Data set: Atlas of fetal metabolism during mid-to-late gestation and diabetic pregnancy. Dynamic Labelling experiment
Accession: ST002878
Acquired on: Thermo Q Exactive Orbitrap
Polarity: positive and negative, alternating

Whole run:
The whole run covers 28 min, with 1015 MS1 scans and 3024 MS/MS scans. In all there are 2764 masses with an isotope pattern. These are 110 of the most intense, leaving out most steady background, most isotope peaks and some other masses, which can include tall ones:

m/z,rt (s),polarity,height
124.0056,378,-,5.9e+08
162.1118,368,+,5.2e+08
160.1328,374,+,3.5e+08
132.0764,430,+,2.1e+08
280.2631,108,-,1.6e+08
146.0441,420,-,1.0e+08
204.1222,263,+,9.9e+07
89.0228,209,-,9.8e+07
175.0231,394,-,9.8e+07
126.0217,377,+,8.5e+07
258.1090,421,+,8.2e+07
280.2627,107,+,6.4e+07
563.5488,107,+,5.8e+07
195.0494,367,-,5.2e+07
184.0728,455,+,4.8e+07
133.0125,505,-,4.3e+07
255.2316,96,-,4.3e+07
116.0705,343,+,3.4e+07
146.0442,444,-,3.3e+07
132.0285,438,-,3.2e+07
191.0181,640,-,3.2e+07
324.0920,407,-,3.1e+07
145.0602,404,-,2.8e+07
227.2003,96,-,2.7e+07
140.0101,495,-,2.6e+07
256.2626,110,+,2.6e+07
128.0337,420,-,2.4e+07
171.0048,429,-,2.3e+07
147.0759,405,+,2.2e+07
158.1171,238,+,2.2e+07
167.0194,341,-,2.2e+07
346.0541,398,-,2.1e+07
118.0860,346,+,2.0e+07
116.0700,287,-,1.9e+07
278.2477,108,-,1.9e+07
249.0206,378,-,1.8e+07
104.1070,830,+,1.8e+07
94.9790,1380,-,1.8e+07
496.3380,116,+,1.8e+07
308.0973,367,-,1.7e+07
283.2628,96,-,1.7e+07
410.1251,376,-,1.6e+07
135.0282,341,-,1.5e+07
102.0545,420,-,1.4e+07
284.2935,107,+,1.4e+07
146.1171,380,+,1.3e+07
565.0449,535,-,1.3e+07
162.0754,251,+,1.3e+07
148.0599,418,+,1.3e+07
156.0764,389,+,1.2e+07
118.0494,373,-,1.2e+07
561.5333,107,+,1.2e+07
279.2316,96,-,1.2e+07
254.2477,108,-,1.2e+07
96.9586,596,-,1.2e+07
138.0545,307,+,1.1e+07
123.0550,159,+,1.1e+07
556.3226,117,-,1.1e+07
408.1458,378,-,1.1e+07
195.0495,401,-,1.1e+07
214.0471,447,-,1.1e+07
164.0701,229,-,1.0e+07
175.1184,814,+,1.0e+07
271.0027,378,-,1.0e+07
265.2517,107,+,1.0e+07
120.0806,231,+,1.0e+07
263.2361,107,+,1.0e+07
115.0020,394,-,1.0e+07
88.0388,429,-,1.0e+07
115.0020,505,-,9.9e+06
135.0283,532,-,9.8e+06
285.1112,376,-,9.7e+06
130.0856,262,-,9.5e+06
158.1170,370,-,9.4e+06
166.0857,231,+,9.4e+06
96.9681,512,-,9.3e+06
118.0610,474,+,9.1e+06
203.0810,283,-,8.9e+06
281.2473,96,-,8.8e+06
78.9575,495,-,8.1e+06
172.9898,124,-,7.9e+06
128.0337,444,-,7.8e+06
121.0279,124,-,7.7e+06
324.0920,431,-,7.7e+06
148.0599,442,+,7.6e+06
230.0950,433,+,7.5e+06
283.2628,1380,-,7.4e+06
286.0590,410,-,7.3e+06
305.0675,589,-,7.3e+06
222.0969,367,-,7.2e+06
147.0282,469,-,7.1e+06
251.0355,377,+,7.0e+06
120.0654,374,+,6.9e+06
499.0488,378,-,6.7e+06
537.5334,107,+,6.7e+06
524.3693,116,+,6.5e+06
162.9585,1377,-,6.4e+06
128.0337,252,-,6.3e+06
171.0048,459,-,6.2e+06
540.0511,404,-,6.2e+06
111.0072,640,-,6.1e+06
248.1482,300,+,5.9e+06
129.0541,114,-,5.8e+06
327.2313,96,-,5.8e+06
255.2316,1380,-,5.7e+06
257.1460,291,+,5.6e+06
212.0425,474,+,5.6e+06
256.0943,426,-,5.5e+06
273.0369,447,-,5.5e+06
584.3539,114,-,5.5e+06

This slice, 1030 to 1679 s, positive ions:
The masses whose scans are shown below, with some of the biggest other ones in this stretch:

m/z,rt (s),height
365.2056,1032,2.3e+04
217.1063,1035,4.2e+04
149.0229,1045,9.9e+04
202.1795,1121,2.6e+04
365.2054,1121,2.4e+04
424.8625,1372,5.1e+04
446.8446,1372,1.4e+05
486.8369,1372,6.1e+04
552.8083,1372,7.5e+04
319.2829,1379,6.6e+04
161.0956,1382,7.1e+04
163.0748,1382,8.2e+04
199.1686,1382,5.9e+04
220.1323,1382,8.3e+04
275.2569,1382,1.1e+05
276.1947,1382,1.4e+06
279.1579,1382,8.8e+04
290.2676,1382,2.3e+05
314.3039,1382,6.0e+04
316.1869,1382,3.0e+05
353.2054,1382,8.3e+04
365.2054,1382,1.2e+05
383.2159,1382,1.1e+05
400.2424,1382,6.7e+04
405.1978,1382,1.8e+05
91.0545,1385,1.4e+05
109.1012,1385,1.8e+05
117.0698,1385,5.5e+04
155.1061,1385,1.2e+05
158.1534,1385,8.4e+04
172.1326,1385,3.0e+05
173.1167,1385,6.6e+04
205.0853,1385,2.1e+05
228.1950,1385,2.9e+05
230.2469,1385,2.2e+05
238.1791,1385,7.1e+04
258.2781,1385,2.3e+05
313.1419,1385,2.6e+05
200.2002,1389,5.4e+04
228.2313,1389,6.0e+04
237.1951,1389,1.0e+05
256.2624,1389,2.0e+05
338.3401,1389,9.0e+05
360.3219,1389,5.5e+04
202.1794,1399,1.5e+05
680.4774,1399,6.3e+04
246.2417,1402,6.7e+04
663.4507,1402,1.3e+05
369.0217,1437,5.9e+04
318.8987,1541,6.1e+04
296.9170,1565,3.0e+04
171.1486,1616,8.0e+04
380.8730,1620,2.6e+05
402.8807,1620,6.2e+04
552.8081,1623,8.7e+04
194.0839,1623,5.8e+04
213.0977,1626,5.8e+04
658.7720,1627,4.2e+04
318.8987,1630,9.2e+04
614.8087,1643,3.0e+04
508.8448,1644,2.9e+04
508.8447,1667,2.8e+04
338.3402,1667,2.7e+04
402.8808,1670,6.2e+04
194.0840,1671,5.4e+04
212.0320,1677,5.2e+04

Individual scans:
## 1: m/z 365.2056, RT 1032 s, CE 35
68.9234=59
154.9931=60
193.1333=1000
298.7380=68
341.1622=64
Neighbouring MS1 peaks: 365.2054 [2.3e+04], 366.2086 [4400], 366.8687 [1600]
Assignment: Formula candidates: C19H29N2O5+ 0.09.

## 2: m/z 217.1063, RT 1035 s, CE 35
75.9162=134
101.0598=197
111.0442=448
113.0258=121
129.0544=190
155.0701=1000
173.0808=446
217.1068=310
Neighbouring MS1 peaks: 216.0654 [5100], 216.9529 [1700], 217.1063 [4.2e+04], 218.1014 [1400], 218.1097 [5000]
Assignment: Ion C10H17O5+, likely [M+H]+ of C10H16O5; structure open. Estimated probability 0.79.
Peak formulas, by exact mass:
  101.0598 = C5H9O2+
  111.0442 = C6H7O2+
  129.0544 = C6H9O3+ (C4H8O2 lost)
  155.0701 = C8H11O3+ (C2H6O2 lost)
  173.0808 = C8H13O4+ (C2H4O lost)
  217.1068 = C10H17O5+ (precursor)

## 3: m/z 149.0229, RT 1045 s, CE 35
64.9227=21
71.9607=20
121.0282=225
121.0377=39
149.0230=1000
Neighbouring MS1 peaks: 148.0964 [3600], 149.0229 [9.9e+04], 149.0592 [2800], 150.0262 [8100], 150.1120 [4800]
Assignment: Best ion formula, uncertain: C8H5O3+. Estimated probability 0.90.
Peak formulas, by exact mass:
  121.0282 = C7H5O2+ (CO lost)
  149.0230 = C8H5O3+ (precursor)

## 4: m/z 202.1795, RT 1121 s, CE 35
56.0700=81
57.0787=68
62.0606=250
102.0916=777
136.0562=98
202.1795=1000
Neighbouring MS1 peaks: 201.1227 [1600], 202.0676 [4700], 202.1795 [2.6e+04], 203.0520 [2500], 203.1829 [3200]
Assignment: [M+H]+ of C11H23NO2, probably 4-Hydroxy-1-(2-hydroxyethyl)-2,2,6,6-tetramethylpiperidine, CC1(C)CC(O)CC(C)(C)N1CCO. Estimated probability 0.77.
Peak formulas, by exact mass:
  62.0606 = C2H8NO+
  102.0916 = C5H12NO+
  202.1795 = C11H24NO2+ (precursor)
Structure candidates for C11H23NO2 [M+H]+, most likely first:
  4-Hydroxy-1-(2-hydroxyethyl)-2,2,6,6-tetramethylpiperidine, CC1(C)CC(O)CC(C)(C)N1CCO 0.77
  1-(methoxymethyl)-2,2,6,6-tetramethylpiperidin-4-ol, COCN1C(C)(C)CC(O)CC1(C)C 0.04
  other 0.19

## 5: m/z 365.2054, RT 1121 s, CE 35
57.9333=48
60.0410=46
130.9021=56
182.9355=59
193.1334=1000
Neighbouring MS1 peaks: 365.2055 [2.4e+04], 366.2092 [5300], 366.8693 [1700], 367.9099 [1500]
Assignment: Formula candidates: C19H29N2O5+ 0.18.

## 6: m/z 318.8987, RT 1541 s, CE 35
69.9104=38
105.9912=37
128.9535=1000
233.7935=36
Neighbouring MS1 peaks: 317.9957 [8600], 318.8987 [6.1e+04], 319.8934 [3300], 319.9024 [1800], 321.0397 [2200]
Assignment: Reads as inorganic or metal-containing ion. Estimated probability 0.65.

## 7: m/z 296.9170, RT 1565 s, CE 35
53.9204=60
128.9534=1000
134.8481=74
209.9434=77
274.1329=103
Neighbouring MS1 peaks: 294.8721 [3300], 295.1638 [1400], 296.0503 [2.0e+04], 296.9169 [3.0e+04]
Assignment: Reads as inorganic or metal-containing ion. Estimated probability 0.65.

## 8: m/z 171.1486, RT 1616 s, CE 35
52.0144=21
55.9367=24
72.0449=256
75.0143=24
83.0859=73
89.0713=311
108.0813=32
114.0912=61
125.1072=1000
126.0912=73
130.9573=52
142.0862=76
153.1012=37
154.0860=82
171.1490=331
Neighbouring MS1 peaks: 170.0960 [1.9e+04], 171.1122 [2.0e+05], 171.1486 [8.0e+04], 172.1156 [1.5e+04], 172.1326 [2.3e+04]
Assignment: Ion C9H19N2O+, likely [M+H]+ of C9H18N2O; structure open. Estimated probability 0.80. The spectrum may be mixed.
Peak formulas, by exact mass:
  72.0449 = C3H6NO+ (C6H13N lost)
  83.0859 = C6H11+ (C3H8N2O lost)
  89.0713 = C3H9N2O+ (C6H10 lost)
  114.0912 = C6H12NO+ (C3H7N lost)
  125.1072 = C7H13N2+ (C2H6O lost)
  126.0912 = C7H12NO+ (C2H7N lost)
  171.1490 = C9H19N2O+ (precursor)

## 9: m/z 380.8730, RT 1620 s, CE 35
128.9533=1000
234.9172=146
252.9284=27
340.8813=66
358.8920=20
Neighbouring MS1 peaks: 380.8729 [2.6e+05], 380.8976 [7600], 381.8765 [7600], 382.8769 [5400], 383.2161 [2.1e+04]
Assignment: Reads as inorganic or metal-containing ion. Estimated probability 0.80.

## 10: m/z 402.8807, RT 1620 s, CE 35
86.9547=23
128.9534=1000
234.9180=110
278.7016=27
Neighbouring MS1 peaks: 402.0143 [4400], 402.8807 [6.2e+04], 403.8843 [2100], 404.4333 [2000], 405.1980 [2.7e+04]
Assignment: Reads as inorganic or metal-containing ion. Estimated probability 0.65.

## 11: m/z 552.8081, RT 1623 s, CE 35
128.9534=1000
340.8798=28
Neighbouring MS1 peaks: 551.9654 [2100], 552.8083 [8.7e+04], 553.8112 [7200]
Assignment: Reads as inorganic or metal-containing ion. Estimated probability 0.80.

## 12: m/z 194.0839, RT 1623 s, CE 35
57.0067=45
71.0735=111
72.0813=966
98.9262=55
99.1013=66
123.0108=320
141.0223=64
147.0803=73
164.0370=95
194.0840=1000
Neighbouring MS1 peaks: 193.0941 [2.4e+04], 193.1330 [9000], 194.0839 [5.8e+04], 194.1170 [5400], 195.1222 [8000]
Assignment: Best ion formula, uncertain: C7H16NO3S+. Estimated probability 0.77.
Peak formulas, by exact mass:
  72.0813 = C4H10N+
  123.0108 = C3H7O3S+ (C4H9N lost)
  164.0370 = C5H10NO3S+ (C2H6 lost)
  194.0840 = C7H16NO3S+ (precursor)

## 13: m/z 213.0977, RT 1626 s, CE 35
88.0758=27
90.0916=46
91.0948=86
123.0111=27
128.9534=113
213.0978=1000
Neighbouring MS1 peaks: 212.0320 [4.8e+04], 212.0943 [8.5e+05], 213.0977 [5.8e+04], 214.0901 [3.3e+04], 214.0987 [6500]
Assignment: Composition C7H18NO4S+; not identified further. What was isolated is the M+1 isotope of that ion.

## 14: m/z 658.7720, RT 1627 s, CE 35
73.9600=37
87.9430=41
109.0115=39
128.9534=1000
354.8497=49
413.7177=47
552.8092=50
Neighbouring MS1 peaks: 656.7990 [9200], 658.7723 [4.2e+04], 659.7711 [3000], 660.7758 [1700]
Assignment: Reads as inorganic or metal-containing ion. Estimated probability 0.65.

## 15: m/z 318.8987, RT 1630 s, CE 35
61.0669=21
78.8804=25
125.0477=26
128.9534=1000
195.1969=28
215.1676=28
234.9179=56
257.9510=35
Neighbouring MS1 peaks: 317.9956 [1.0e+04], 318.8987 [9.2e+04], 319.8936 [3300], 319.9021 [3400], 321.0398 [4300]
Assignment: Reads as inorganic or metal-containing ion. Estimated probability 0.65.

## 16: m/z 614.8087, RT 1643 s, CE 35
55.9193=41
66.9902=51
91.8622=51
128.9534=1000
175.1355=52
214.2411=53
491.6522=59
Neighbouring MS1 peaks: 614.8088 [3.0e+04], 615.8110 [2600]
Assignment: Reads as inorganic or metal-containing ion. Estimated probability 0.65.

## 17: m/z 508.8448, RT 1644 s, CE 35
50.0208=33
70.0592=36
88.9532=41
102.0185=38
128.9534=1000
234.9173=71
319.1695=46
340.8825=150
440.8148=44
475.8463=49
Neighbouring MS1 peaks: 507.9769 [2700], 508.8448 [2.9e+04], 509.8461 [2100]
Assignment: Reads as inorganic or metal-containing ion. Estimated probability 0.80.

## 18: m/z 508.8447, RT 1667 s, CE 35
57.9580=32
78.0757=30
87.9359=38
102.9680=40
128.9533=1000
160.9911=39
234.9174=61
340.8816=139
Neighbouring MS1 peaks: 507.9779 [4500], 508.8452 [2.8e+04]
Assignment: Reads as inorganic or metal-containing ion. Estimated probability 0.80.

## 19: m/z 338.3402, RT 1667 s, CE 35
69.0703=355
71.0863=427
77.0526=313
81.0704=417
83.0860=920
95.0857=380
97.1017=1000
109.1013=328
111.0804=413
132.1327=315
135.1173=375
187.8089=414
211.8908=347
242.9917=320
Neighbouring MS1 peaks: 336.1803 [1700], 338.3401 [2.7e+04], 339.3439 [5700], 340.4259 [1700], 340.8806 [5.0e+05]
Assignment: Composition C22H44NO+; not identified further. A better scan would help confirm this. Estimated probability 0.90.
Peak formulas, by exact mass:
  69.0703 = C5H9+
  71.0863 = C5H11+
  81.0704 = C6H9+
  83.0860 = C6H11+
  95.0857 = C7H11+
  97.1017 = C7H13+
  109.1013 = C8H13+
  111.0804 = C7H11O+
  135.1173 = C10H15+

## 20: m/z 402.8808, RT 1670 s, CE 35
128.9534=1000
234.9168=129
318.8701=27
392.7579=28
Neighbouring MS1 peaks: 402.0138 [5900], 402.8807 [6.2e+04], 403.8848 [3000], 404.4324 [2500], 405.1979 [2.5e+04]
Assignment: Reads as inorganic or metal-containing ion. Estimated probability 0.65.

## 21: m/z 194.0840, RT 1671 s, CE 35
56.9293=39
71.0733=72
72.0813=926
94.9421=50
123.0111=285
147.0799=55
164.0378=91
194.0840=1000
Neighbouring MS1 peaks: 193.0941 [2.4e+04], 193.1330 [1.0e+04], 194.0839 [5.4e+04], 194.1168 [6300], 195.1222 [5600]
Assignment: Best ion formula, uncertain: C7H16NO3S+. Estimated probability 0.77.
Peak formulas, by exact mass:
  72.0813 = C4H10N+
  123.0111 = C3H7O3S+ (C4H9N lost)
  164.0378 = C5H10NO3S+ (C2H6 lost)
  194.0840 = C7H16NO3S+ (precursor)

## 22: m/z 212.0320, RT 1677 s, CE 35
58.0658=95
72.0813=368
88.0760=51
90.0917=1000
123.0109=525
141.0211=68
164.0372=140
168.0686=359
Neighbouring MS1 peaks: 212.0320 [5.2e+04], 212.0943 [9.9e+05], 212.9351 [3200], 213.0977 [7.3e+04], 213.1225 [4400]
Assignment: By mass alone: 88.0760 C4H10NO+, 72.0813 C4H10N+, 58.0658 C3H8N+. The spectrum may be mixed.

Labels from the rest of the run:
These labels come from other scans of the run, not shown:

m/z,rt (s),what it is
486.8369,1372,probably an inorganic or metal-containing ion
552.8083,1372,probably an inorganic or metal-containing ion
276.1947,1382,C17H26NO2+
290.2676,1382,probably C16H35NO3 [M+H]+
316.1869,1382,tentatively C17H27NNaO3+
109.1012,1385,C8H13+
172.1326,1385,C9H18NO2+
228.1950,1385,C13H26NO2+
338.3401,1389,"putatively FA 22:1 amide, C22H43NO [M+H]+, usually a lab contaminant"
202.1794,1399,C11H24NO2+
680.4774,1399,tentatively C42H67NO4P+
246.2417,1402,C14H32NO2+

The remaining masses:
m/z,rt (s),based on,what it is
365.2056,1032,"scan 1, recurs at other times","unassigned (perhaps background, or a peak's tail)"
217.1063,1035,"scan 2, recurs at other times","probably C10H16O5 [M+H]+ (perhaps background, or a peak's tail)"
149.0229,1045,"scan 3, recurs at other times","tentatively C8H5O3+ (perhaps background, or a peak's tail)"
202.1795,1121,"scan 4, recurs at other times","likely 4-Hydroxy-1-(2-hydroxyethyl)-2,2,6,6-tetramethylpiperidine, C11H23NO2 [M+H]+, usually a lab contaminant (perhaps background, or a peak's tail)"
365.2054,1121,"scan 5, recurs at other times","unassigned (perhaps background, or a peak's tail)"
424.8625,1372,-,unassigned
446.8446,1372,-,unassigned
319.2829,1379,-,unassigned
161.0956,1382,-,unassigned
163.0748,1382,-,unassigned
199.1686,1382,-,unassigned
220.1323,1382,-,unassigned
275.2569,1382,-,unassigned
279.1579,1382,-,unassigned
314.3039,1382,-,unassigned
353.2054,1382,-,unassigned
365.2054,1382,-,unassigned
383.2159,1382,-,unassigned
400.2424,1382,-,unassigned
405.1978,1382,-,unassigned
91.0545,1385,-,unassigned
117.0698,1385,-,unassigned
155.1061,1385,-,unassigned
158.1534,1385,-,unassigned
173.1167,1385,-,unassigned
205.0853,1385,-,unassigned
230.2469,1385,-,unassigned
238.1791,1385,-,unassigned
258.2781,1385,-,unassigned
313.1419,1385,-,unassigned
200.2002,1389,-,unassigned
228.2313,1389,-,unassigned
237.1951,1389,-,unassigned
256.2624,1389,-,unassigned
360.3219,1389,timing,"probably [M+Na]+ of the molecule that gives 338.3401 (putatively FA 22:1 amide), usually a lab contaminant"
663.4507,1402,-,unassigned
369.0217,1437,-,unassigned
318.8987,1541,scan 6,probably an inorganic or metal-containing ion
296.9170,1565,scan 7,probably an inorganic or metal-containing ion
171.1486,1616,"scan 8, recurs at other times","probably C9H18N2O [M+H]+ (the spectrum may be mixed) (perhaps background, or a peak's tail)"
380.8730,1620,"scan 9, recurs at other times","probably an inorganic or metal-containing ion (perhaps background, or a peak's tail)"
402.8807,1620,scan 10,probably an inorganic or metal-containing ion
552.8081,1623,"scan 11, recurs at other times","probably an inorganic or metal-containing ion (perhaps background, or a peak's tail)"
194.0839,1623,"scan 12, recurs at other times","tentatively C7H16NO3S+ (perhaps background, or a peak's tail)"
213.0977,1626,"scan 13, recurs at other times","perhaps an isotope peak of C7H18NO4S+ (perhaps background, or a peak's tail)"
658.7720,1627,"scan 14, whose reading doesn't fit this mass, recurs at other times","unassigned (perhaps background, or a peak's tail)"
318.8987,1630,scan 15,probably an inorganic or metal-containing ion
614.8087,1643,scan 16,probably an inorganic or metal-containing ion
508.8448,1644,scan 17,probably an inorganic or metal-containing ion
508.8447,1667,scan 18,probably an inorganic or metal-containing ion
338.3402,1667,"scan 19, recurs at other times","probably C22H44NO+ (perhaps background, or a peak's tail)"
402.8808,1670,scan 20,probably an inorganic or metal-containing ion
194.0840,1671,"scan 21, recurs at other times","tentatively C7H16NO3S+ (perhaps background, or a peak's tail)"
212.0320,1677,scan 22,unassigned

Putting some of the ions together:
- At 1389 s, 2 masses probably come from one molecule, putatively FA 22:1 amide (C22H43NO), usually a lab contaminant: 338.3401 [M+H]+ and 360.3219 [M+Na]+.